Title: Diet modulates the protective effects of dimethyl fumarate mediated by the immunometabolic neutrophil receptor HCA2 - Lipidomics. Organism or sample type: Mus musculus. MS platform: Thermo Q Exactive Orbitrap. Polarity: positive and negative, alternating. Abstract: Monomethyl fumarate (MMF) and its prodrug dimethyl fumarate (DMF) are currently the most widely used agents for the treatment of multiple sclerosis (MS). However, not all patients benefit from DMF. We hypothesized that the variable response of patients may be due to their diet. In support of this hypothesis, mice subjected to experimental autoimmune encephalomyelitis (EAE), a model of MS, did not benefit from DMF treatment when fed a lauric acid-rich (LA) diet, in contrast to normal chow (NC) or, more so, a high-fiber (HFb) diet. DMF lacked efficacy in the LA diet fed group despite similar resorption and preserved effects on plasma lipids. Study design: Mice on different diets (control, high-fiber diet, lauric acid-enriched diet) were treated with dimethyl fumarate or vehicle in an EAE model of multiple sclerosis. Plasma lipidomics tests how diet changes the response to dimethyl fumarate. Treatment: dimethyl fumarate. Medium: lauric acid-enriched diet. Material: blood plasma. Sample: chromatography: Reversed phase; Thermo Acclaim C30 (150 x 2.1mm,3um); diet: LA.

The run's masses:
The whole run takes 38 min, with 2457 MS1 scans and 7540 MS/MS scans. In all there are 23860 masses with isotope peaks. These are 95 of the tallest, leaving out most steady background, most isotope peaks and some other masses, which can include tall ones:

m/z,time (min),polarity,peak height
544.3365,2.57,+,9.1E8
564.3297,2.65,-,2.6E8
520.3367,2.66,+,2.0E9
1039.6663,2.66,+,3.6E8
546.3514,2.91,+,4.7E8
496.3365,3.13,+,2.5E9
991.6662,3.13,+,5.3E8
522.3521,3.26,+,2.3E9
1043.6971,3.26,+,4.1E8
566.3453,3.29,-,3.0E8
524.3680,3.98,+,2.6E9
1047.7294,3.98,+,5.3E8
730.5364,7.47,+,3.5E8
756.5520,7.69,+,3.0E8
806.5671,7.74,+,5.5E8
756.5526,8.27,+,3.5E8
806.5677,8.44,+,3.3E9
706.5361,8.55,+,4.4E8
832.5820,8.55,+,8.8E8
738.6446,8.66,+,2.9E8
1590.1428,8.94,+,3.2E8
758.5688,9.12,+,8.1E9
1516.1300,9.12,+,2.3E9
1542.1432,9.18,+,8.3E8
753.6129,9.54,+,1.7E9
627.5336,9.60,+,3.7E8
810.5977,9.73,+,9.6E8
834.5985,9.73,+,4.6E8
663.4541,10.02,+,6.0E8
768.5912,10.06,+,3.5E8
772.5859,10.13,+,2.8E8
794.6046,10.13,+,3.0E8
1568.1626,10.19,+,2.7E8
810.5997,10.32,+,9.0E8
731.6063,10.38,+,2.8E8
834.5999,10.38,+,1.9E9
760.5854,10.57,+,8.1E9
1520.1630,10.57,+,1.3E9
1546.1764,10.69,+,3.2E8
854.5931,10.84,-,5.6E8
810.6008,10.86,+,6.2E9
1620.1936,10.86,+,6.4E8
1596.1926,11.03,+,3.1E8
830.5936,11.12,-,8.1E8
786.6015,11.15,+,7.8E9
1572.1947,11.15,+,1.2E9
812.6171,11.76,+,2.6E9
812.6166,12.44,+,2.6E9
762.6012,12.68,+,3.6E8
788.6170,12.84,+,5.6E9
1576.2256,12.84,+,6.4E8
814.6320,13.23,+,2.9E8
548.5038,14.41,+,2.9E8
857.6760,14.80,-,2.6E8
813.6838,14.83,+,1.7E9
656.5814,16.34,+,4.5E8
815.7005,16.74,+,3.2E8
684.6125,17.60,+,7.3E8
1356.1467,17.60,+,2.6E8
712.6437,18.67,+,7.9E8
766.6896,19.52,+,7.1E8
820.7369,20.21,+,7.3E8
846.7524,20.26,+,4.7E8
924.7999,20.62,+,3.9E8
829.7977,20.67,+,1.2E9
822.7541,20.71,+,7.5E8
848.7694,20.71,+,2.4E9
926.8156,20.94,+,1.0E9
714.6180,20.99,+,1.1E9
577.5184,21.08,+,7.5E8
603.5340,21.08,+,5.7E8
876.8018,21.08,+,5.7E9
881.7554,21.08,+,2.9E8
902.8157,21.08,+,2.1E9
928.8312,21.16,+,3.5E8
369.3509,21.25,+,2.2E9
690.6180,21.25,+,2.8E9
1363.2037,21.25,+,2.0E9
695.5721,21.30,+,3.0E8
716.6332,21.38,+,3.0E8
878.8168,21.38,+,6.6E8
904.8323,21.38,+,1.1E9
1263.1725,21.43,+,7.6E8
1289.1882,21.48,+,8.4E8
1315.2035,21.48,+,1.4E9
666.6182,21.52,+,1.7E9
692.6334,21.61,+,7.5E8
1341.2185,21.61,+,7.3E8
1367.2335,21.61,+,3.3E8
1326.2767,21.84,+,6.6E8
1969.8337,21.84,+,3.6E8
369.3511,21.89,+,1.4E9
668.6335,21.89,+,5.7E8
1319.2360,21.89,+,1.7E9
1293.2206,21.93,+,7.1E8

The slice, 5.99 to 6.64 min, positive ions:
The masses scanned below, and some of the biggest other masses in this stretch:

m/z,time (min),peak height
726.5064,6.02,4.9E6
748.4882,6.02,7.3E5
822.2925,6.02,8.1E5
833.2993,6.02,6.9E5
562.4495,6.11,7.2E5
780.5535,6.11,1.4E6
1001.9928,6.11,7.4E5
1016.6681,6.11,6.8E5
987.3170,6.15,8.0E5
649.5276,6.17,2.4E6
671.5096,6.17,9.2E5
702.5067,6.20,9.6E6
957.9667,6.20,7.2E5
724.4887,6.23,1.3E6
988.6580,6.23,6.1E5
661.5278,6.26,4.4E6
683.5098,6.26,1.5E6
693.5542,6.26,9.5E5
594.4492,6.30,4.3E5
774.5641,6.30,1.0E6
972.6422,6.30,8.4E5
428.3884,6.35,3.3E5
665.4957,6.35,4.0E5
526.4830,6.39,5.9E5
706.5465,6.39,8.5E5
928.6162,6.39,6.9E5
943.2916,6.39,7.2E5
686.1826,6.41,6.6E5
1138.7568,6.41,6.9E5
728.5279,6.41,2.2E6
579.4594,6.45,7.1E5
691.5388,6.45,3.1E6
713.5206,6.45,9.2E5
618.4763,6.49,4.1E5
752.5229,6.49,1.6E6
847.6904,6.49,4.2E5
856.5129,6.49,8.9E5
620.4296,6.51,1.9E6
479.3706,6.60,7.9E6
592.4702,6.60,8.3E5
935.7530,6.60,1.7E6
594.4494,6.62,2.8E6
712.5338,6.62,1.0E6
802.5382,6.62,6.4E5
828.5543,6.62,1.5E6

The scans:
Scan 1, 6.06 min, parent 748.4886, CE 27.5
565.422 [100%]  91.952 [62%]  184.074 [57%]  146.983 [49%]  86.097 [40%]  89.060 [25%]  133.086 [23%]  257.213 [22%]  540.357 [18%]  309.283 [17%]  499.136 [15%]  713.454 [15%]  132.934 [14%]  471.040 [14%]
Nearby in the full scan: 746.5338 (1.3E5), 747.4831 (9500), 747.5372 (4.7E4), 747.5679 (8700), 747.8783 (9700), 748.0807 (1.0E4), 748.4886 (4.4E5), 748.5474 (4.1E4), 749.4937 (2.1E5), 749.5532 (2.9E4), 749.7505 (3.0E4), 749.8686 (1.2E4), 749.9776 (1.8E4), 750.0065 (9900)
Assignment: Ion C40H72NNaO8P+, likely [M+Na]+ of C40H72NO8P; structure open. Class: Glycerophospholipids.
Peak assignments:
- 86.097 = C5H12N+
- 146.983 = C2H5NaO4P+
- 257.213 = C15H29O3+

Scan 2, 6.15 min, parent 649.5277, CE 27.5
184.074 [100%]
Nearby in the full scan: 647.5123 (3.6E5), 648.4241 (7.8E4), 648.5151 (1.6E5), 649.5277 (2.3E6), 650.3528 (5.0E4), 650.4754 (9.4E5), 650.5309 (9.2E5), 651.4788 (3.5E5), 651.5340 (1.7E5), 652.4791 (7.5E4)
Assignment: Ion C35H74N2O6P+, likely [M+H]+ of C35H73N2O6P; structure open. Class: Sphingolipids.
Peak assignments:
- 184.074 = C5H15NO4P+

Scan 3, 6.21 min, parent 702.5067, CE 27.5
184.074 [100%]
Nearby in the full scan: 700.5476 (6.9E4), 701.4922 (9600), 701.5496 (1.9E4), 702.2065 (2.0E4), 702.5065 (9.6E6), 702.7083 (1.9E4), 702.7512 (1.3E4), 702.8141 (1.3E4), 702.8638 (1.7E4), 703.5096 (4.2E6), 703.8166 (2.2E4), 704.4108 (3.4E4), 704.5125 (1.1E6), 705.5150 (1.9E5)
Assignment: Ion C38H73NO8P+, likely [M+H]+ of C38H72NO8P; structure open. Class: Glycerophospholipids.
Peak assignments:
- 184.074 = C5H15NO4P+

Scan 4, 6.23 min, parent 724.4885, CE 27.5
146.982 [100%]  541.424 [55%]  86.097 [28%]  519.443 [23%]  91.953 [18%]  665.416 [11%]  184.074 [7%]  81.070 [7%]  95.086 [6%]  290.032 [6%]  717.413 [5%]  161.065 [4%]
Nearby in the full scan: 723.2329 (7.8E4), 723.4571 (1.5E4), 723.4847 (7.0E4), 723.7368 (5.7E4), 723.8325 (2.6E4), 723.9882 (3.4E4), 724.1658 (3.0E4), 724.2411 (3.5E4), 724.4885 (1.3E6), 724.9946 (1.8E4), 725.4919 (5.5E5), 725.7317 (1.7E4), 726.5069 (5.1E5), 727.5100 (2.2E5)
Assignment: Elutes with scan 3, and the two masses fit one molecule, C38H72NO8P, as [M+H]+ there and [M+Na]+ here. That would make the ion C38H72NNaO8P+.
Peak assignments:
- 81.070 = C6H9+
- 86.097 = C5H12N+
- 95.086 = C7H11+
- 146.982 = C2H5NaO4P+
- 665.416 = C35H63NaO8P+

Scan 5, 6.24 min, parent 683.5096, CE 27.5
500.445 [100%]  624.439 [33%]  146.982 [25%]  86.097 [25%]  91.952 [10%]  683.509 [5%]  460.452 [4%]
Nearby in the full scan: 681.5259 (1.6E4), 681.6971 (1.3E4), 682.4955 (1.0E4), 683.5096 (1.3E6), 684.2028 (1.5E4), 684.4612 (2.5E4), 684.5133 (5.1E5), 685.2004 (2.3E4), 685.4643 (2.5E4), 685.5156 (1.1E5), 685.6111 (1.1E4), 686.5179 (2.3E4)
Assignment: Ion C36H73N2NaO6P+, likely [M+Na]+ of C36H73N2O6P; structure open. Class: Sphingolipids.
Peak assignments:
- 86.097 = C5H12N+
- 624.439 = C33H64NNaO6P+
- 683.509 = precursor

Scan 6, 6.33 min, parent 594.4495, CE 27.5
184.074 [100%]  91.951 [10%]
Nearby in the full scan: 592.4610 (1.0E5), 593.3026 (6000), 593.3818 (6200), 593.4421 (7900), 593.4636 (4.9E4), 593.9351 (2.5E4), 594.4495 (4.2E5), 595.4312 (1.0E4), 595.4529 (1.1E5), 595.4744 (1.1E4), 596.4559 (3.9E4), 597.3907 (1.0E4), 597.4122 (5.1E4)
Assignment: Lipid: LPC 23:0 (C31H64NO7P, [M+H]+).
Peak assignments:
- 184.074 = C5H15NO4P+

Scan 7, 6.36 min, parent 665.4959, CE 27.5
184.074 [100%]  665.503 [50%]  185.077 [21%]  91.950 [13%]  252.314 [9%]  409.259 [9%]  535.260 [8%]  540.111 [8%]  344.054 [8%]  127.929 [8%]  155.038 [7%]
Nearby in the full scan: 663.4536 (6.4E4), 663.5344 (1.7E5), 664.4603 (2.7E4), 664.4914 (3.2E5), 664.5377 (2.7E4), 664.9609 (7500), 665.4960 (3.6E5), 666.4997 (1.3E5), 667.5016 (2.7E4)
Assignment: Probably PC 27:0, C35H70NO8P, as [M+H]+. What was isolated is the M+1 isotope of that ion.

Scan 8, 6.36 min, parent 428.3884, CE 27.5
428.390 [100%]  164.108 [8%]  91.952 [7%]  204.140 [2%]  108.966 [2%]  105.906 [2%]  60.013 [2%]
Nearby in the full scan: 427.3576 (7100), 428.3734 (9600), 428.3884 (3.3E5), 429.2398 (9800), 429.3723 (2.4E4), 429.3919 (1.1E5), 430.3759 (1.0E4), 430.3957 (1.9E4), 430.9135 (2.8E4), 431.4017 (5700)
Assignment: Ion formula probably C29H50NO+. This ion alone may not settle the call.

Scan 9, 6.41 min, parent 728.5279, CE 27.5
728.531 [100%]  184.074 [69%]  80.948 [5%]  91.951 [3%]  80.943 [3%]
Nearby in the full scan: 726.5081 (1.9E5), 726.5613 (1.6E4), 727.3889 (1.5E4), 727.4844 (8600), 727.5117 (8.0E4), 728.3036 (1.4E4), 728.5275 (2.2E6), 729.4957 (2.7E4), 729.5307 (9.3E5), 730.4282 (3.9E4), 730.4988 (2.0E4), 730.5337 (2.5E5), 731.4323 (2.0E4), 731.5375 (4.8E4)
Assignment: [M+H]+ of PC 32:3, C40H74NO8P. This scan alone may not settle the call.
Peak assignments:
- 184.074 = C5H15NO4P+
- 728.531 = precursor

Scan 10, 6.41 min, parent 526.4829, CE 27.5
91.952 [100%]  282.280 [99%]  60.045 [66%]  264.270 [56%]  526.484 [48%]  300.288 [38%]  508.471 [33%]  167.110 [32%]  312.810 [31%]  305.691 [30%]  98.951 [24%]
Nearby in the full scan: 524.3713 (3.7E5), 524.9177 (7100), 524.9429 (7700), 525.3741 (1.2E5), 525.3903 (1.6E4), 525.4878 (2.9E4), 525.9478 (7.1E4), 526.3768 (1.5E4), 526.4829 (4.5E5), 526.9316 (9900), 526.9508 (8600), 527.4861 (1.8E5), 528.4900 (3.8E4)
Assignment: Ion formula probably C32H64NO4+. Class: Sphingolipids.
Peak assignments:
- 60.045 = C2H6NO+
- 264.270 = C18H34N+
- 282.280 = C18H36NO+
- 300.288 = C18H38NO2+
- 508.471 = C32H62NO3+
- 526.484 = precursor

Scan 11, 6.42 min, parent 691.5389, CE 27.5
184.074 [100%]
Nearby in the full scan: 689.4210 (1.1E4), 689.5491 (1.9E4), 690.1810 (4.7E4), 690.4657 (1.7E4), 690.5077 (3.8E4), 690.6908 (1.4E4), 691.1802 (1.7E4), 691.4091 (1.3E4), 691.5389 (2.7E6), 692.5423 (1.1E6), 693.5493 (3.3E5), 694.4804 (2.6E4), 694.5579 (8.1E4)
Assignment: Probably SM 32:1;O3, C37H75N2O7P, as [M+H]+. This scan alone may not settle the call.
Peak assignments:
- 184.074 = C5H15NO4P+

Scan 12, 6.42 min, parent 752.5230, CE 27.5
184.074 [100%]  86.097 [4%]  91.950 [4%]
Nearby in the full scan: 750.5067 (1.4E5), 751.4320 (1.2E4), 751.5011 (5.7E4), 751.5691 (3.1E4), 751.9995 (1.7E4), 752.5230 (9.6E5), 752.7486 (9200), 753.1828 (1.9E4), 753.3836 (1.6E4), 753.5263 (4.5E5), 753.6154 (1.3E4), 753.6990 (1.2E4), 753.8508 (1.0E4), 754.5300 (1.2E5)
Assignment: PC 34:5, C42H74NO8P, [M+H]+; phosphatidylcholine by its class-specific fragments.
Peak assignments:
- 86.097 = C5H12N+
- 184.074 = C5H15NO4P+

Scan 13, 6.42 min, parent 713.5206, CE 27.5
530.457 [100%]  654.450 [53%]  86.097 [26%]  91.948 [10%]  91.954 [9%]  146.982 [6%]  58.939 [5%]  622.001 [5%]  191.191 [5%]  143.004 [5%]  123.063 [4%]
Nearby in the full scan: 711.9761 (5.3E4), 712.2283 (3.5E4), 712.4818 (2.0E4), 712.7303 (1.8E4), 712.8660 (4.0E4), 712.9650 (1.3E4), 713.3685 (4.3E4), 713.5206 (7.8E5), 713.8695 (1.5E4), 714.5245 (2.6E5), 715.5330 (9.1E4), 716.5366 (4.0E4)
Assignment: Elutes with scan 11, and the two masses fit one molecule, C37H75N2O7P, as [M+H]+ there and [M+Na]+ here. [M+Na]+ of SM 32:1;O3, C37H75N2O7P.
Peak assignments:
- 86.097 = C5H12N+
- 146.982 = C2H5NaO4P+
- 654.450 = C34H66NNaO7P+

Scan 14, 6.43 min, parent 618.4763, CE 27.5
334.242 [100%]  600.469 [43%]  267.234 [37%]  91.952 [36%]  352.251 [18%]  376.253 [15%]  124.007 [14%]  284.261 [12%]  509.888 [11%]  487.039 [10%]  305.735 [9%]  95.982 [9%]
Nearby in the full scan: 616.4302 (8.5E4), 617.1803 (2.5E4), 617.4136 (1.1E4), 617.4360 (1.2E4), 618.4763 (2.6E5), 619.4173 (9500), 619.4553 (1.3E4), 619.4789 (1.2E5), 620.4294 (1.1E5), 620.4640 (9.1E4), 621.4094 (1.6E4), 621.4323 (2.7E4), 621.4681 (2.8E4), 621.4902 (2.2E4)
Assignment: Ion C34H68NO6S+, likely [M+H]+ of C34H67NO6S; structure open. Class: Fatty Acyls.
Peak assignments:
- 124.007 = C2H6NO3S+
- 267.234 = C17H31O2+
- 284.261 = C17H34NO2+
- 334.242 = C17H36NO3S+
- 352.251 = C17H38NO4S+
- 376.253 = C19H38NO4S+
- 600.469 = C34H66NO5S+
Ranked candidates for C34H67NO6S [M+H]+:
- 0.10 CC(C)CCCCCCCCCCCC(=O)CC(=O)NC(CS(=O)(=O)O)C(O)CCCCCCCCCCCC(C)C (in silico)
- 0.90 none of these

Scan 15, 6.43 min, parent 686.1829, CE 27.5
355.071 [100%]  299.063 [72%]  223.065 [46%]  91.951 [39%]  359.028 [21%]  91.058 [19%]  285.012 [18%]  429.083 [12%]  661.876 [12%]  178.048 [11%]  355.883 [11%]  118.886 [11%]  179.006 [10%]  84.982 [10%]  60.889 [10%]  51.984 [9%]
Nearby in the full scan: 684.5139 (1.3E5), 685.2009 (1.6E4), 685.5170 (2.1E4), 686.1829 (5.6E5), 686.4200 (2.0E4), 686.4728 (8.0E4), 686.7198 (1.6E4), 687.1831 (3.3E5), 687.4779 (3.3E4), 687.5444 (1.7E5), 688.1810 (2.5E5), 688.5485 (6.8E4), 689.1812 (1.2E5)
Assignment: Likely siloxane background ion.

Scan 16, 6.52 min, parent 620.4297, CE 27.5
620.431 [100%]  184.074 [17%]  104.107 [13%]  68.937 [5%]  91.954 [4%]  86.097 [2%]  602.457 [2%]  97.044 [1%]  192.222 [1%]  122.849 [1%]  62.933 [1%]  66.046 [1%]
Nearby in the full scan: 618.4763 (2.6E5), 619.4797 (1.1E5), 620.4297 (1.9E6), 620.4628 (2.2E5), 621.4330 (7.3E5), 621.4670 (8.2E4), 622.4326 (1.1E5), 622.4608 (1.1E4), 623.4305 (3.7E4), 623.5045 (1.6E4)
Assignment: phosphatidylcholine; PC 24:1; C32H62NO8P; [M+H]+. Sum composition; the individual chains are not resolved.
Peak assignments:
- 86.097 = C5H12N+
- 104.107 = C5H14NO+
- 184.074 = C5H15NO4P+
- 620.431 = precursor

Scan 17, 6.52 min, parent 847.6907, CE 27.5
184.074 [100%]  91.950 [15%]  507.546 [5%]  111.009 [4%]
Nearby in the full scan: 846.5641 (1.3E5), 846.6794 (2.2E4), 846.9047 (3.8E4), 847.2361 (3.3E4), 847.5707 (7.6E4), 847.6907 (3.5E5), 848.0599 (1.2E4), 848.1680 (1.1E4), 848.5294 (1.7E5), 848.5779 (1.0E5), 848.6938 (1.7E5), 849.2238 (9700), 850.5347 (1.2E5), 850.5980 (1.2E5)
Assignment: Probably PC 39:1, C47H92NO8P, as [M+NH4]+.
Peak assignments:
- 111.009 = C5H3O3+
- 184.074 = C5H15NO4P+

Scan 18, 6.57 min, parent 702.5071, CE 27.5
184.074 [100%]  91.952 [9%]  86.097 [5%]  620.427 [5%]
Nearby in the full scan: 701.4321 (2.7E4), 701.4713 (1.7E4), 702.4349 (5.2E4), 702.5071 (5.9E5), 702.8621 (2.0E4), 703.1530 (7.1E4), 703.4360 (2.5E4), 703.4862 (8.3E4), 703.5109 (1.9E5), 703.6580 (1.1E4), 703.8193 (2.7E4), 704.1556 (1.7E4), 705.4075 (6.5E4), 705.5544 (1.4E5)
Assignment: Fragments are those of a phosphatidylcholine. Mass fits PC 30:2, C38H72NO8P, as [M+H]+.
Peak assignments:
- 86.097 = C5H12N+
- 184.074 = C5H15NO4P+
- 620.427 = C32H63NO8P+

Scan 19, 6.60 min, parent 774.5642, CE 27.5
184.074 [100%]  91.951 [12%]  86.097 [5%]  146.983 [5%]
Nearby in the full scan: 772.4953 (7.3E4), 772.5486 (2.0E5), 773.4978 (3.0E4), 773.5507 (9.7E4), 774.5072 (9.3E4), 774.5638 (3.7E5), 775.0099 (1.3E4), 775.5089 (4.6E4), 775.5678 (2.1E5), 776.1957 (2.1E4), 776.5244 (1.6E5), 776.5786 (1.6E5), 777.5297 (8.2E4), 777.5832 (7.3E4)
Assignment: Ion C42H81NO9P+, likely [M+H]+ of C42H80NO9P; structure open. Class: Glycerophospholipids.
Peak assignments:
- 86.097 = C5H12N+
- 184.074 = C5H15NO4P+

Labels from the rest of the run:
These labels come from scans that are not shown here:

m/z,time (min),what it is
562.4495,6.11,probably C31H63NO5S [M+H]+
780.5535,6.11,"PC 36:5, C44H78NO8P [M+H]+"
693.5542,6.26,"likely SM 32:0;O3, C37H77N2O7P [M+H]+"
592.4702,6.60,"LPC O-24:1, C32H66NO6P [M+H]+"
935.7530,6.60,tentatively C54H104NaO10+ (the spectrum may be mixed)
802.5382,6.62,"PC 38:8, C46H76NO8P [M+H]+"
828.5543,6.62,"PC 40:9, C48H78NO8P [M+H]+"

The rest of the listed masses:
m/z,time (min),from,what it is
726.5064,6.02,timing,probably [M+H]+ of the molecule that gives 748.4882 (C40H72NO8P)
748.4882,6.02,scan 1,probably C40H72NO8P [M+Na]+
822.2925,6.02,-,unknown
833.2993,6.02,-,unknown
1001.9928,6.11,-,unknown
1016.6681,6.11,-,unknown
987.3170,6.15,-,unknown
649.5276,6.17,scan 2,probably C35H73N2O6P [M+H]+
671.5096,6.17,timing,probably [M+Na]+ of the molecule that gives 649.5276 (C35H73N2O6P)
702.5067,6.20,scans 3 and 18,"PC 30:2, C38H72NO8P [M+H]+"
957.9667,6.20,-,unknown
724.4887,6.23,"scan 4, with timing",probably [M+Na]+ of the molecule that gives 702.5067 (PC 30:2)
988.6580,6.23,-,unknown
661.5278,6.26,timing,probably [M+H]+ of the molecule that gives 683.5098 (C36H73N2O6P)
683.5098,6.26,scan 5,probably C36H73N2O6P [M+Na]+
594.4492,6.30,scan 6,"LPC 23:0, C31H64NO7P [M+H]+"
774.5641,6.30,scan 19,probably C42H80NO9P [M+H]+
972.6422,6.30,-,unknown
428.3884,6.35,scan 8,tentatively C29H50NO+
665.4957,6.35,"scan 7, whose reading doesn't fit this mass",unknown
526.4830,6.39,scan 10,tentatively C32H64NO4+
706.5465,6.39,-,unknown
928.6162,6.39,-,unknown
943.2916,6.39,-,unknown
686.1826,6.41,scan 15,probably a siloxane background ion
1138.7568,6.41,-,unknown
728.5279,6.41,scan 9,"likely PC 32:3, C40H74NO8P [M+H]+"
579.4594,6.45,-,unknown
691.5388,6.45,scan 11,"likely SM 32:1;O3, C37H75N2O7P [M+H]+"
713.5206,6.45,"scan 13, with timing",probably [M+Na]+ of the molecule that gives 691.5388 (likely SM 32:1;O3)
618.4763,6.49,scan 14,probably C34H67NO6S [M+H]+
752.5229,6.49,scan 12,"PC 34:5, C42H74NO8P [M+H]+"
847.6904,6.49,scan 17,"likely PC 39:1, C47H92NO8P [M+NH4]+"
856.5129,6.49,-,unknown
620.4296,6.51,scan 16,"PC 24:1, C32H62NO8P [M+H]+"
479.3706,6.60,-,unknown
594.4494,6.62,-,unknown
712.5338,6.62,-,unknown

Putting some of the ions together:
- At 6.02 min, 2 masses probably come from one molecule, C40H72NO8P: 748.4882 [M+Na]+ and 726.5064 [M+H]+.
- At 6.17 min, 2 masses probably come from one molecule, C35H73N2O6P: 649.5276 [M+H]+ and 671.5096 [M+Na]+.
- At 6.20 min, 2 masses probably come from one molecule, PC 30:2 (C38H72NO8P): 702.5067 [M+H]+ and 724.4887 [M+Na]+.
- At 6.26 min, 2 masses probably come from one molecule, C36H73N2O6P: 683.5098 [M+Na]+ and 661.5278 [M+H]+.
- At 6.45 min, 2 masses probably come from one molecule, likely SM 32:1;O3 (C37H75N2O7P): 691.5388 [M+H]+ and 713.5206 [M+Na]+.